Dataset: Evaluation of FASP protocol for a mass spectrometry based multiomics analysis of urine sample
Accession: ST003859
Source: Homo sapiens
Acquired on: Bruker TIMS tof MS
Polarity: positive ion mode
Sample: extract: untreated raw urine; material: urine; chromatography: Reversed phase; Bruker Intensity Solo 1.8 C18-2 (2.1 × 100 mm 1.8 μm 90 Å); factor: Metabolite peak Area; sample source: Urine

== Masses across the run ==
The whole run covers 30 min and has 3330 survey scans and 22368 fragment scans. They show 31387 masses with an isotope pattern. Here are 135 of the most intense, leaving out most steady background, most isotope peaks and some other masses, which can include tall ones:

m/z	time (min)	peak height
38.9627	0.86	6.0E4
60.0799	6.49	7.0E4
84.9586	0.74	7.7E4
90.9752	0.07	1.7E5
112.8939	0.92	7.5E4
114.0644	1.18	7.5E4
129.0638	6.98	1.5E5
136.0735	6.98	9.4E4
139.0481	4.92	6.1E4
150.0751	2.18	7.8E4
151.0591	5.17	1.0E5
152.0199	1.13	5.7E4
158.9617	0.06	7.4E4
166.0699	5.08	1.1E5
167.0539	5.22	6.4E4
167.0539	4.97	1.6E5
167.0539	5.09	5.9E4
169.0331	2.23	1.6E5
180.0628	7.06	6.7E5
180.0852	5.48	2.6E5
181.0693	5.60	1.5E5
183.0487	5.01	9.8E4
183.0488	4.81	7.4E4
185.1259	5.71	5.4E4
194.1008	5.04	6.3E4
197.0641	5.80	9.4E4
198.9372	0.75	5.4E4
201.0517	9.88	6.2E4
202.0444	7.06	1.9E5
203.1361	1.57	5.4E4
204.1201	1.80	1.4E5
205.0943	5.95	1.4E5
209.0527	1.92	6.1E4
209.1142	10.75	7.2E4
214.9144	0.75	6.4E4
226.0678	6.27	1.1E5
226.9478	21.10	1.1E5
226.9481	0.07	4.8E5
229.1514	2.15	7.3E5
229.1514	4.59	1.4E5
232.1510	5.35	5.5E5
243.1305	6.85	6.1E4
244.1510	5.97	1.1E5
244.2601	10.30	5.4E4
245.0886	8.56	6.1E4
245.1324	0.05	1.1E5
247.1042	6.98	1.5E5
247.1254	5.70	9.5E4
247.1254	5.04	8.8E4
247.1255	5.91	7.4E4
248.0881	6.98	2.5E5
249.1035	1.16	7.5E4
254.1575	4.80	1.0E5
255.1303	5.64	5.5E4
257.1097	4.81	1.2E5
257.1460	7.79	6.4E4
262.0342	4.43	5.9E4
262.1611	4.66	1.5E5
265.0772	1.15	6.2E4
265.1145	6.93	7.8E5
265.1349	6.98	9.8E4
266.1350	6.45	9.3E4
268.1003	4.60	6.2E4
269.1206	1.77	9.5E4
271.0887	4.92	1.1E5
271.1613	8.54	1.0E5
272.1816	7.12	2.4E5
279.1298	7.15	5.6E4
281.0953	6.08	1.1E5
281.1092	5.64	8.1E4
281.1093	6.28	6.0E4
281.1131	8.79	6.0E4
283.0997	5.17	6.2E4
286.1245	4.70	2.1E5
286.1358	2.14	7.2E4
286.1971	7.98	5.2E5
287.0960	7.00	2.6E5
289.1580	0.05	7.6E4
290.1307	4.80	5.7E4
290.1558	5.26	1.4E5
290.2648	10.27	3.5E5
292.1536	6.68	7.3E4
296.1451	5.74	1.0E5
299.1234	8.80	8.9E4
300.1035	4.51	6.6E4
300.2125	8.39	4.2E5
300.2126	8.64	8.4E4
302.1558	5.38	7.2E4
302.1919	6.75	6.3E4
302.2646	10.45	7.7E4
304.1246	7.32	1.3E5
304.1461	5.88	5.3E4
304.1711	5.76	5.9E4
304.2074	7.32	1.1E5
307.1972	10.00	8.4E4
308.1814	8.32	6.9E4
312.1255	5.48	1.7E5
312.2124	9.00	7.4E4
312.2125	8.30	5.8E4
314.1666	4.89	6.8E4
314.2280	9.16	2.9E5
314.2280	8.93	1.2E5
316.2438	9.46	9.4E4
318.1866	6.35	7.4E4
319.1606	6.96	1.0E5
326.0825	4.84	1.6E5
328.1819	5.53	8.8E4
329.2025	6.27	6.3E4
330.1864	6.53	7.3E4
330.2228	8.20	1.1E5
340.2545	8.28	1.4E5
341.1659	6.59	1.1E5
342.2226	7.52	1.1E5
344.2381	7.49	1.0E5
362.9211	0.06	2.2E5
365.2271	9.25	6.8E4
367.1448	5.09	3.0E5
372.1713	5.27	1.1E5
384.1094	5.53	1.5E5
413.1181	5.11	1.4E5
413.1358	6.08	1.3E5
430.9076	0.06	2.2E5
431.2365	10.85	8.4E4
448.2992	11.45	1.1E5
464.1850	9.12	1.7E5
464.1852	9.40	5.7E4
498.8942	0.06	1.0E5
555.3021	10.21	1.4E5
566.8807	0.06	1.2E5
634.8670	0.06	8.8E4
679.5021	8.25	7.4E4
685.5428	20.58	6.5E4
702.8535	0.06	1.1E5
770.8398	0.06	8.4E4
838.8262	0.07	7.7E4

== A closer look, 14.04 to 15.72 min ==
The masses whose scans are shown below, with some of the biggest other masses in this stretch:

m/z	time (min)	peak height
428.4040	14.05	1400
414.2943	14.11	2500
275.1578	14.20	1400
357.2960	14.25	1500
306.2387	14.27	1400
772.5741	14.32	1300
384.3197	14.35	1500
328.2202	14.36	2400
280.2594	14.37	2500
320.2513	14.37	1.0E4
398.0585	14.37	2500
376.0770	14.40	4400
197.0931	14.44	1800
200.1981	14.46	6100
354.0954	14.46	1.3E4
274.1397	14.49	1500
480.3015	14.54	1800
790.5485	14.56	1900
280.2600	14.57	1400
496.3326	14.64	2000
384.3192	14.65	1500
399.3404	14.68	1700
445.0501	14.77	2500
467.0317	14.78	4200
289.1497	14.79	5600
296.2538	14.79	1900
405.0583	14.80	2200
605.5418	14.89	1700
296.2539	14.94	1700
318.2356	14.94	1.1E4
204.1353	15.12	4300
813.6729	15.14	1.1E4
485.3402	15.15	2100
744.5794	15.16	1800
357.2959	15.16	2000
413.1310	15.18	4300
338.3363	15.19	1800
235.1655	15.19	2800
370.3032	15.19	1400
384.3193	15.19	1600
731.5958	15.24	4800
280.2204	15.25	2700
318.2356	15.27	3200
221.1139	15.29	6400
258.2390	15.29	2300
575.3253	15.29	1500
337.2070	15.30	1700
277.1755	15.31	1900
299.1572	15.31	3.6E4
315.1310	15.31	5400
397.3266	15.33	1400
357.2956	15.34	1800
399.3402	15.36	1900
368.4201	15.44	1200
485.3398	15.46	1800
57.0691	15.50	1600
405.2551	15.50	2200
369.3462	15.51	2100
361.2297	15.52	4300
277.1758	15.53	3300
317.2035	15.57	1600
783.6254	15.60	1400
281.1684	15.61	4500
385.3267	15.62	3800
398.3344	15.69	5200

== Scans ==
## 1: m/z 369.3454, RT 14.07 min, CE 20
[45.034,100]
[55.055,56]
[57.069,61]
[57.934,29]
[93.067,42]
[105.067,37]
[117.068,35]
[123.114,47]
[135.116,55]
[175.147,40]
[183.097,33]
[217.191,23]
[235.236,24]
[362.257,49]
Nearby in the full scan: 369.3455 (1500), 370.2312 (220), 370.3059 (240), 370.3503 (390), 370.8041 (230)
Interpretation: Best ion formula, uncertain: C27H45+. This scan alone may not settle the call. Much of the strong signal is not assigned to this ion.

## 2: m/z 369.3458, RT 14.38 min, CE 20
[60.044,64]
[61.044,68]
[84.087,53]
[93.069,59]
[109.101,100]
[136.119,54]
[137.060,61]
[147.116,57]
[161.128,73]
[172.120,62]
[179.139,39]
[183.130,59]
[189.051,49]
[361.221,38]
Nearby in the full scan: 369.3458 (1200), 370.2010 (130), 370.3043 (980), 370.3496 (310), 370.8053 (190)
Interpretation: Best ion formula, uncertain: C27H45+. This scan alone may not settle the call. Much of the strong signal is not assigned to this ion.

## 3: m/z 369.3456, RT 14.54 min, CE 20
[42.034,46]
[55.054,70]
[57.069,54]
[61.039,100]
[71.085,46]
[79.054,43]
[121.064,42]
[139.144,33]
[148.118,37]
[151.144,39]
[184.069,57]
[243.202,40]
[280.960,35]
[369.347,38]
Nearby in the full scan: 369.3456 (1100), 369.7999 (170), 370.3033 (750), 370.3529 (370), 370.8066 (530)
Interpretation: By mass alone: 71.085 C5H11+, 57.069 C4H9+, 55.054 C4H7+, 42.034 C2H4N+. No formula scored well. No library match.

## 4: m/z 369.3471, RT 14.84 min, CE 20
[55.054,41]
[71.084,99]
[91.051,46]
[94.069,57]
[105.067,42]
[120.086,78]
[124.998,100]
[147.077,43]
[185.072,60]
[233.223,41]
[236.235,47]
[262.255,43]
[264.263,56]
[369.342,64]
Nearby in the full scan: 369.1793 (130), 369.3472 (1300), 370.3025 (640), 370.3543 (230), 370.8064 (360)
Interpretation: By mass alone: 71.084 C5H11+, 55.054 C4H7+. No formula scored well. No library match.

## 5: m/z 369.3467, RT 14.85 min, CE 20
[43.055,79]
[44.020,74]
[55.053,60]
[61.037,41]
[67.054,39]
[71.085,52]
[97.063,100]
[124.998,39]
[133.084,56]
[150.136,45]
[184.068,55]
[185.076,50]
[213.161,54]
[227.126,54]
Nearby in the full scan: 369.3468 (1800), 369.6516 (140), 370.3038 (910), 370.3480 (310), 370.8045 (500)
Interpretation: Best ion formula, uncertain: C27H45+. This scan alone may not settle the call. Much of the strong signal is not assigned to this ion.

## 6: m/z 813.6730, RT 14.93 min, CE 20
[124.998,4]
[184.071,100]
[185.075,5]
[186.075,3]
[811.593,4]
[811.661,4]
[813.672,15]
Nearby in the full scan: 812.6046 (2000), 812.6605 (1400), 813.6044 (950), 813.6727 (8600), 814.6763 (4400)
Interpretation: Lipid SM 42:2;O2 (C47H93N2O6P, [M+H]+); chains and positions are not fixed. Confidence 0.95.
Peak assignments: 813.672 C47H94N2O6P+ precursor; 184.071 C5H15NO4P+

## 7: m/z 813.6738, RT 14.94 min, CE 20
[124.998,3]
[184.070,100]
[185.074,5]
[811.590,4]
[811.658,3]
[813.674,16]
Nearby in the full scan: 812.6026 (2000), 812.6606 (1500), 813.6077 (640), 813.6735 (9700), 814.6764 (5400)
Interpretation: Lipid SM 42:2;O2 (C47H93N2O6P, [M+H]+); chains and positions are not fixed. Confidence 0.91.
Peak assignments: 813.674 C47H94N2O6P+ precursor; 184.070 C5H15NO4P+

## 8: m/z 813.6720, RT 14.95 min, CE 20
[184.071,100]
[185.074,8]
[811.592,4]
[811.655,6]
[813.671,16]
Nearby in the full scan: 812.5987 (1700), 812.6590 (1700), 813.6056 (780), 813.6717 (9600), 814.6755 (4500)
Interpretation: Lipid SM 42:2;O2 (C47H93N2O6P, [M+H]+); chains and positions are not fixed. Confidence 0.91.
Peak assignments: 813.671 C47H94N2O6P+ precursor; 184.071 C5H15NO4P+

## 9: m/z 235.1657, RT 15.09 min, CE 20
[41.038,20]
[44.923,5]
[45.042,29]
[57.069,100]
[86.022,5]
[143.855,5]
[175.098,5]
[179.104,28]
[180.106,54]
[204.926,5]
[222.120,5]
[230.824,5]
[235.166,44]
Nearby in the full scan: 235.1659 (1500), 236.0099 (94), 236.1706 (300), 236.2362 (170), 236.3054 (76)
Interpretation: Ion C15H23O2+, likely [M+H]+ of C15H22O2; structure open. Confidence 0.95.
Ranked candidates for C15H22O2 [M+H]+: 3,5-Ditert-butyl-4-hydroxybenzaldehyde, CC(C)(C)c1cc(C=O)cc(C(C)(C)C)c1O: 22%; 3,5-Di-tert-butylsalicylaldehyde, CC(C)(C)c1cc(C=O)c(O)c(C(C)(C)C)c1: 19%; 3,5-Di-tert-butylbenzoic acid, CC(C)(C)c1cc(C(=O)O)cc(C(C)(C)C)c1: 3%; something else: 56%
Peak assignments: 235.166 C15H23O2+ precursor; 179.104 C11H15O2+ (C4H8 lost); 57.069 C4H9+; 41.038 C3H5+

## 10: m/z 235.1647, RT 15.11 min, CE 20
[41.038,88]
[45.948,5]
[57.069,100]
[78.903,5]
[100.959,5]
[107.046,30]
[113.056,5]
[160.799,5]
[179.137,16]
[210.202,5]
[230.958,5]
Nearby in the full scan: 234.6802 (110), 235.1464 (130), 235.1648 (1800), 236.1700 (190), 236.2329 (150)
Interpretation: By mass alone: 57.069 C4H9+, 41.038 C3H5+. Formula candidates: C10H23N2O4+ 0.38; C13H24NaO2+ 0.09. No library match.

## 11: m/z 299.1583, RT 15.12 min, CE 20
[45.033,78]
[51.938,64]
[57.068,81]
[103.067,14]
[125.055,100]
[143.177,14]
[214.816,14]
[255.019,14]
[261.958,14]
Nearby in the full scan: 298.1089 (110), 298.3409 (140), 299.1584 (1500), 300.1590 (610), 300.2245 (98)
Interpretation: By mass alone: 143.177 C10H23+, 57.068 C4H9+, 45.033 C2H5O+. No formula scored well. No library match.

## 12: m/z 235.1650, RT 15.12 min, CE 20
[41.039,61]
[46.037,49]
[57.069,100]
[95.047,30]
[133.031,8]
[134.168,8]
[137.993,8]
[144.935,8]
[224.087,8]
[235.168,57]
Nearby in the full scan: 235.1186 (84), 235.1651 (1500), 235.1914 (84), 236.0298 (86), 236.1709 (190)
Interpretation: Ion C15H23O2+, likely [M+H]+ of C15H22O2; structure open. This scan alone may not settle the call. Confidence 0.93.
Ranked candidates for C15H22O2 [M+H]+: 3,5-Ditert-butyl-4-hydroxybenzaldehyde, CC(C)(C)c1cc(C=O)cc(C(C)(C)C)c1O: 18%; 3,5-Di-tert-butylsalicylaldehyde, CC(C)(C)c1cc(C=O)c(O)c(C(C)(C)C)c1: 7%; something else: 75%
Peak assignments: 235.168 C15H23O2+ precursor; 95.047 C6H7O+; 57.069 C4H9+; 41.039 C3H5+

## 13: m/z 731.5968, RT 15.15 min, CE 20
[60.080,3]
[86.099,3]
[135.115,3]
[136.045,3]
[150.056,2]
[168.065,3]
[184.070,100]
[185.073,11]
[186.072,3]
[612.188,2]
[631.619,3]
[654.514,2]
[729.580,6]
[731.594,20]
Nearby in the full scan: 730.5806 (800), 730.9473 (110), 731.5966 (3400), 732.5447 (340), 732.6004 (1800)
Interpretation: Composition C41H84N2O6P+; not identified further. This scan alone may not settle the call. Confidence 0.94.
Peak assignments: 731.594 C41H84N2O6P+ precursor; 184.070 C5H15NO4P+

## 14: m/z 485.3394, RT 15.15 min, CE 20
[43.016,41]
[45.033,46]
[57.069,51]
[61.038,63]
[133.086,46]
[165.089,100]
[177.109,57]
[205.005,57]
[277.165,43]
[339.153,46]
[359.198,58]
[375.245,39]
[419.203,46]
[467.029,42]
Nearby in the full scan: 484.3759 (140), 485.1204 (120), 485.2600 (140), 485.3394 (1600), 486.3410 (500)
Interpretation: By mass alone: 57.069 C4H9+, 45.033 C2H5O+. No formula scored well. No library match.

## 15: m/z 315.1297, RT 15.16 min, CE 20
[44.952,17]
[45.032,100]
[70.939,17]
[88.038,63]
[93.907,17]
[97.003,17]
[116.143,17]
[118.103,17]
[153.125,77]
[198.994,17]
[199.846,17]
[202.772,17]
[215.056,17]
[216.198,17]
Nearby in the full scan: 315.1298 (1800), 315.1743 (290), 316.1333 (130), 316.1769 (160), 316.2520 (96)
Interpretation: By mass alone: 116.143 C7H18N+, 88.038 C3H6NO2+, 45.032 C2H5O+. Formula candidates: C17H19N2O4+ 0.11. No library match.

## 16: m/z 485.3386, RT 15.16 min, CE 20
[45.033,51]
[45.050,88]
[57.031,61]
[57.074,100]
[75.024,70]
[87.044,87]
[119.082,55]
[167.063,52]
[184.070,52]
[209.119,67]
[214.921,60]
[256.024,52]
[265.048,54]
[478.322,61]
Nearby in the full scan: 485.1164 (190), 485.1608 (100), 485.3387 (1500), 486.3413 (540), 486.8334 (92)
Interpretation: By mass alone: 87.044 C4H7O2+, 45.033 C2H5O+. No formula scored well. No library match.

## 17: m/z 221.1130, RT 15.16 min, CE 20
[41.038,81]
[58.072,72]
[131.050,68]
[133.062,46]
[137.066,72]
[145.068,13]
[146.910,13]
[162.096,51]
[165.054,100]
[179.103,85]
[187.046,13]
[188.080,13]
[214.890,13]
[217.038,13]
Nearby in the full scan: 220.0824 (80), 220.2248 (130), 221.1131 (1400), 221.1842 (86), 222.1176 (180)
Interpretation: Composition C13H17O3+; not identified further. This scan alone may not settle the call. Much of the strong signal is not assigned to this ion.

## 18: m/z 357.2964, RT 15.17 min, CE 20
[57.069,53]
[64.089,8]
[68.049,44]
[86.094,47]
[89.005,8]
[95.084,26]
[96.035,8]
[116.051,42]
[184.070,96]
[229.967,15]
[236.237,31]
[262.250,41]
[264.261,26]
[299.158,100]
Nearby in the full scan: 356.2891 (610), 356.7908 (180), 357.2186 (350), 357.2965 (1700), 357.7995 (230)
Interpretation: By mass alone: 86.094 C5H12N+, 57.069 C4H9+. Commonly read as 86.094 (leucine or isoleucine immonium), though other structures fit. No formula scored well. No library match.

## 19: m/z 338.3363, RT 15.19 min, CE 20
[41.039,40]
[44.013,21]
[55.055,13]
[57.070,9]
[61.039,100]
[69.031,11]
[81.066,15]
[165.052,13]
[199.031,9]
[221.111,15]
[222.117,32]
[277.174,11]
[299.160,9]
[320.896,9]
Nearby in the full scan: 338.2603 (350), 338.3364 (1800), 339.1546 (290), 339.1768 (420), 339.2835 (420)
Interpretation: Composition C22H44NO+; not identified further. This scan alone may not settle the call. Much of the strong signal is not assigned to this ion.

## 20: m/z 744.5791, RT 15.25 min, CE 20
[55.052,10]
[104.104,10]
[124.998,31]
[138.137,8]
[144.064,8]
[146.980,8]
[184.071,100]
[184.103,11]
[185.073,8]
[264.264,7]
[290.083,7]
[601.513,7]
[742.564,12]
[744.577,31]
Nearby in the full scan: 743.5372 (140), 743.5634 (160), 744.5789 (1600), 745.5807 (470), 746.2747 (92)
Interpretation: Best ion formula, uncertain: C42H83NO7P+. Confidence 0.57. Likely class: Glycerophospholipids.
Peak assignments: 264.264 C18H34N+; 184.071 C5H15NO4P+; 144.064 C6H10NO3+; 124.998 C2H6O4P+

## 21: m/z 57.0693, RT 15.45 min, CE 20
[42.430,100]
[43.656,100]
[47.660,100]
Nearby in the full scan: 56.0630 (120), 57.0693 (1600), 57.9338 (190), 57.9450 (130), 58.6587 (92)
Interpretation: Best ion formula, uncertain: C4H9+. May be an in-source fragment. Much of the strong signal is not assigned to this ion.

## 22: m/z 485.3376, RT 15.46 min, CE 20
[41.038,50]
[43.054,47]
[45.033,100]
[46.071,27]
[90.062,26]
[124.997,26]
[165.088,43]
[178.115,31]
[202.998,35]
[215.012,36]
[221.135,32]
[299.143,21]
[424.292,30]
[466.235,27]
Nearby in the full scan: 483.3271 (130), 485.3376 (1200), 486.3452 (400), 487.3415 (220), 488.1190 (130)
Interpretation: By mass alone: 45.033 C2H5O+, 43.054 C3H7+, 41.038 C3H5+. No formula scored well. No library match.

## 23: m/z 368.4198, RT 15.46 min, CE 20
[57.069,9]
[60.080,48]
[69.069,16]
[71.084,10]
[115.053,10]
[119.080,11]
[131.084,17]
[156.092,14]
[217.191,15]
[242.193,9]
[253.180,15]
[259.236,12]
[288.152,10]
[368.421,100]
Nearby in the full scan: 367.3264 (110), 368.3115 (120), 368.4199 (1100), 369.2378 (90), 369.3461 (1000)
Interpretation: By mass alone: 71.084 C5H11+, 69.069 C5H9+, 60.080 C3H10N+, 57.069 C4H9+. Formula candidates: C25H54N+ 0.21. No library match.

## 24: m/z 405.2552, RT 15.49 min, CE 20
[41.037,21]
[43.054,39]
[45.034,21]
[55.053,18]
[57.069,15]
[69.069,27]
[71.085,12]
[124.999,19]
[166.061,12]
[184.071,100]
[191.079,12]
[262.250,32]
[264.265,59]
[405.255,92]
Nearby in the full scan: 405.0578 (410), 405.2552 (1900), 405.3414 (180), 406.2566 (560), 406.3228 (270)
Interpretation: By mass alone: 71.085 C5H11+, 69.069 C5H9+, 57.069 C4H9+, 55.053 C4H7+, 45.034 C2H5O+, 43.054 C3H7+, 41.037 C3H5+. No formula scored well. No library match.

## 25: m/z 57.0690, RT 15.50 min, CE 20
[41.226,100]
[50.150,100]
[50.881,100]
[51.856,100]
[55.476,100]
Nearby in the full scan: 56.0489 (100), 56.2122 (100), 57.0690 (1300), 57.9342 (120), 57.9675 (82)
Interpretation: Best ion formula, uncertain: C4H9+. May be an in-source fragment. Much of the strong signal is not assigned to this ion.

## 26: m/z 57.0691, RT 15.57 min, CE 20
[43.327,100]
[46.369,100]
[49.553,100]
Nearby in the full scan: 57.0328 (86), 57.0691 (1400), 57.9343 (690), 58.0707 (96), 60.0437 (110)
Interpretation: Best ion formula, uncertain: C4H9+. May be an in-source fragment. Much of the strong signal is not assigned to this ion.

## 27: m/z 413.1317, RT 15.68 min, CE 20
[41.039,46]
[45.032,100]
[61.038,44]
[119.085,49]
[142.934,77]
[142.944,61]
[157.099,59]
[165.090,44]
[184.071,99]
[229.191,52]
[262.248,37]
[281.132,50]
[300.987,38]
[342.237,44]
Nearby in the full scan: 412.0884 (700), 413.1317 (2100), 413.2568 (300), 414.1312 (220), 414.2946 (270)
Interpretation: By mass alone: 45.032 C2H5O+, 41.039 C3H5+. No formula scored well. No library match.

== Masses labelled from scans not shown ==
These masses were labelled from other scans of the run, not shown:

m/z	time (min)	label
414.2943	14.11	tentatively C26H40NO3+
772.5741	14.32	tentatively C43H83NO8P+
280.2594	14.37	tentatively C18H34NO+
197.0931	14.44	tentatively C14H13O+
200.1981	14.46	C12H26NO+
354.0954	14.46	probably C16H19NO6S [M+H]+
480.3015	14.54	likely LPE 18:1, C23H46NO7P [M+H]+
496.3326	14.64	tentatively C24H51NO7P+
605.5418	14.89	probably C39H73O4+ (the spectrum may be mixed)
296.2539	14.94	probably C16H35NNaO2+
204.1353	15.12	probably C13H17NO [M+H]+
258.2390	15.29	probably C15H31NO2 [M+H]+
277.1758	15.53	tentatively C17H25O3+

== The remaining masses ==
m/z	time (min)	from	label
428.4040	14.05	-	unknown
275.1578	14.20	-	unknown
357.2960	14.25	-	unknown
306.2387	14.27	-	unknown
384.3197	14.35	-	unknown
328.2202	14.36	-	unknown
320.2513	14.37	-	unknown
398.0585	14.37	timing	probably [M+2Na-H]+ of the molecule that gives 354.0954 (C16H19NO6S)
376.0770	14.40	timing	probably [M+Na]+ of the molecule that gives 354.0954 (C16H19NO6S)
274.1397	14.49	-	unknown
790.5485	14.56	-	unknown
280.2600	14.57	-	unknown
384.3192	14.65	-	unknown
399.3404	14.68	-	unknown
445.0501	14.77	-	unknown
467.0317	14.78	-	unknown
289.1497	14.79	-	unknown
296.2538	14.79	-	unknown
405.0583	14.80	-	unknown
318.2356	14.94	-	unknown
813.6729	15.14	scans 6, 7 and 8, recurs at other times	SM 42:2;O2, C47H93N2O6P [M+H]+ (perhaps background, or a peak's tail)
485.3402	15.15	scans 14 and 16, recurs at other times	unknown (perhaps background, or a peak's tail)
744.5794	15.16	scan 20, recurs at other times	tentatively C42H83NO7P+ (perhaps background, or a peak's tail)
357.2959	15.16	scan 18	unknown
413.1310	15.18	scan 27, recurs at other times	unknown (perhaps background, or a peak's tail)
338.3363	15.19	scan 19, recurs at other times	probably C22H44NO+ (the spectrum may be mixed) (perhaps background, or a peak's tail)
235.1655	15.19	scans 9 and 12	probably C15H22O2 [M+H]+
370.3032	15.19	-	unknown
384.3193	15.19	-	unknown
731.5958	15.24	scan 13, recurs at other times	probably C41H84N2O6P+ (perhaps background, or a peak's tail)
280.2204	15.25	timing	probably [M+Na]+ of the molecule that gives 258.2390 (C15H31NO2)
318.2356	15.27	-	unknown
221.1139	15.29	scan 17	probably C13H17O3+ (the spectrum may be mixed)
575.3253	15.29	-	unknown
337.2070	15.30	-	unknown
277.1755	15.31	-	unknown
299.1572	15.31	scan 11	unknown
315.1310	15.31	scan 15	unknown
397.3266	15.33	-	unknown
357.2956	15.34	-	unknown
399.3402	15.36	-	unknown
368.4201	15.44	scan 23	unknown
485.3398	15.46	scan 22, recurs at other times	unknown (perhaps background, or a peak's tail)
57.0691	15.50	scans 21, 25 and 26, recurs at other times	tentatively C4H9+ (the spectrum may be mixed) (perhaps background, or a peak's tail)
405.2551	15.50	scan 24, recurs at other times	unknown (perhaps background, or a peak's tail)
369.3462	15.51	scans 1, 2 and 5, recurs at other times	tentatively C27H45+ (the spectrum may be mixed) (perhaps background, or a peak's tail)
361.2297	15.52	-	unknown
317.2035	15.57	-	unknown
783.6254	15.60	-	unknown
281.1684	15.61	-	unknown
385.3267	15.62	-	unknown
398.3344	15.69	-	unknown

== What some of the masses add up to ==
- At 14.46 min, 3 masses probably come from one molecule, C16H19NO6S: 354.0954 [M+H]+, 376.0770 [M+Na]+ and 398.0585 [M+2Na-H]+.
- At 15.29 min, 2 masses probably come from one molecule, C15H31NO2: 258.2390 [M+H]+ and 280.2204 [M+Na]+.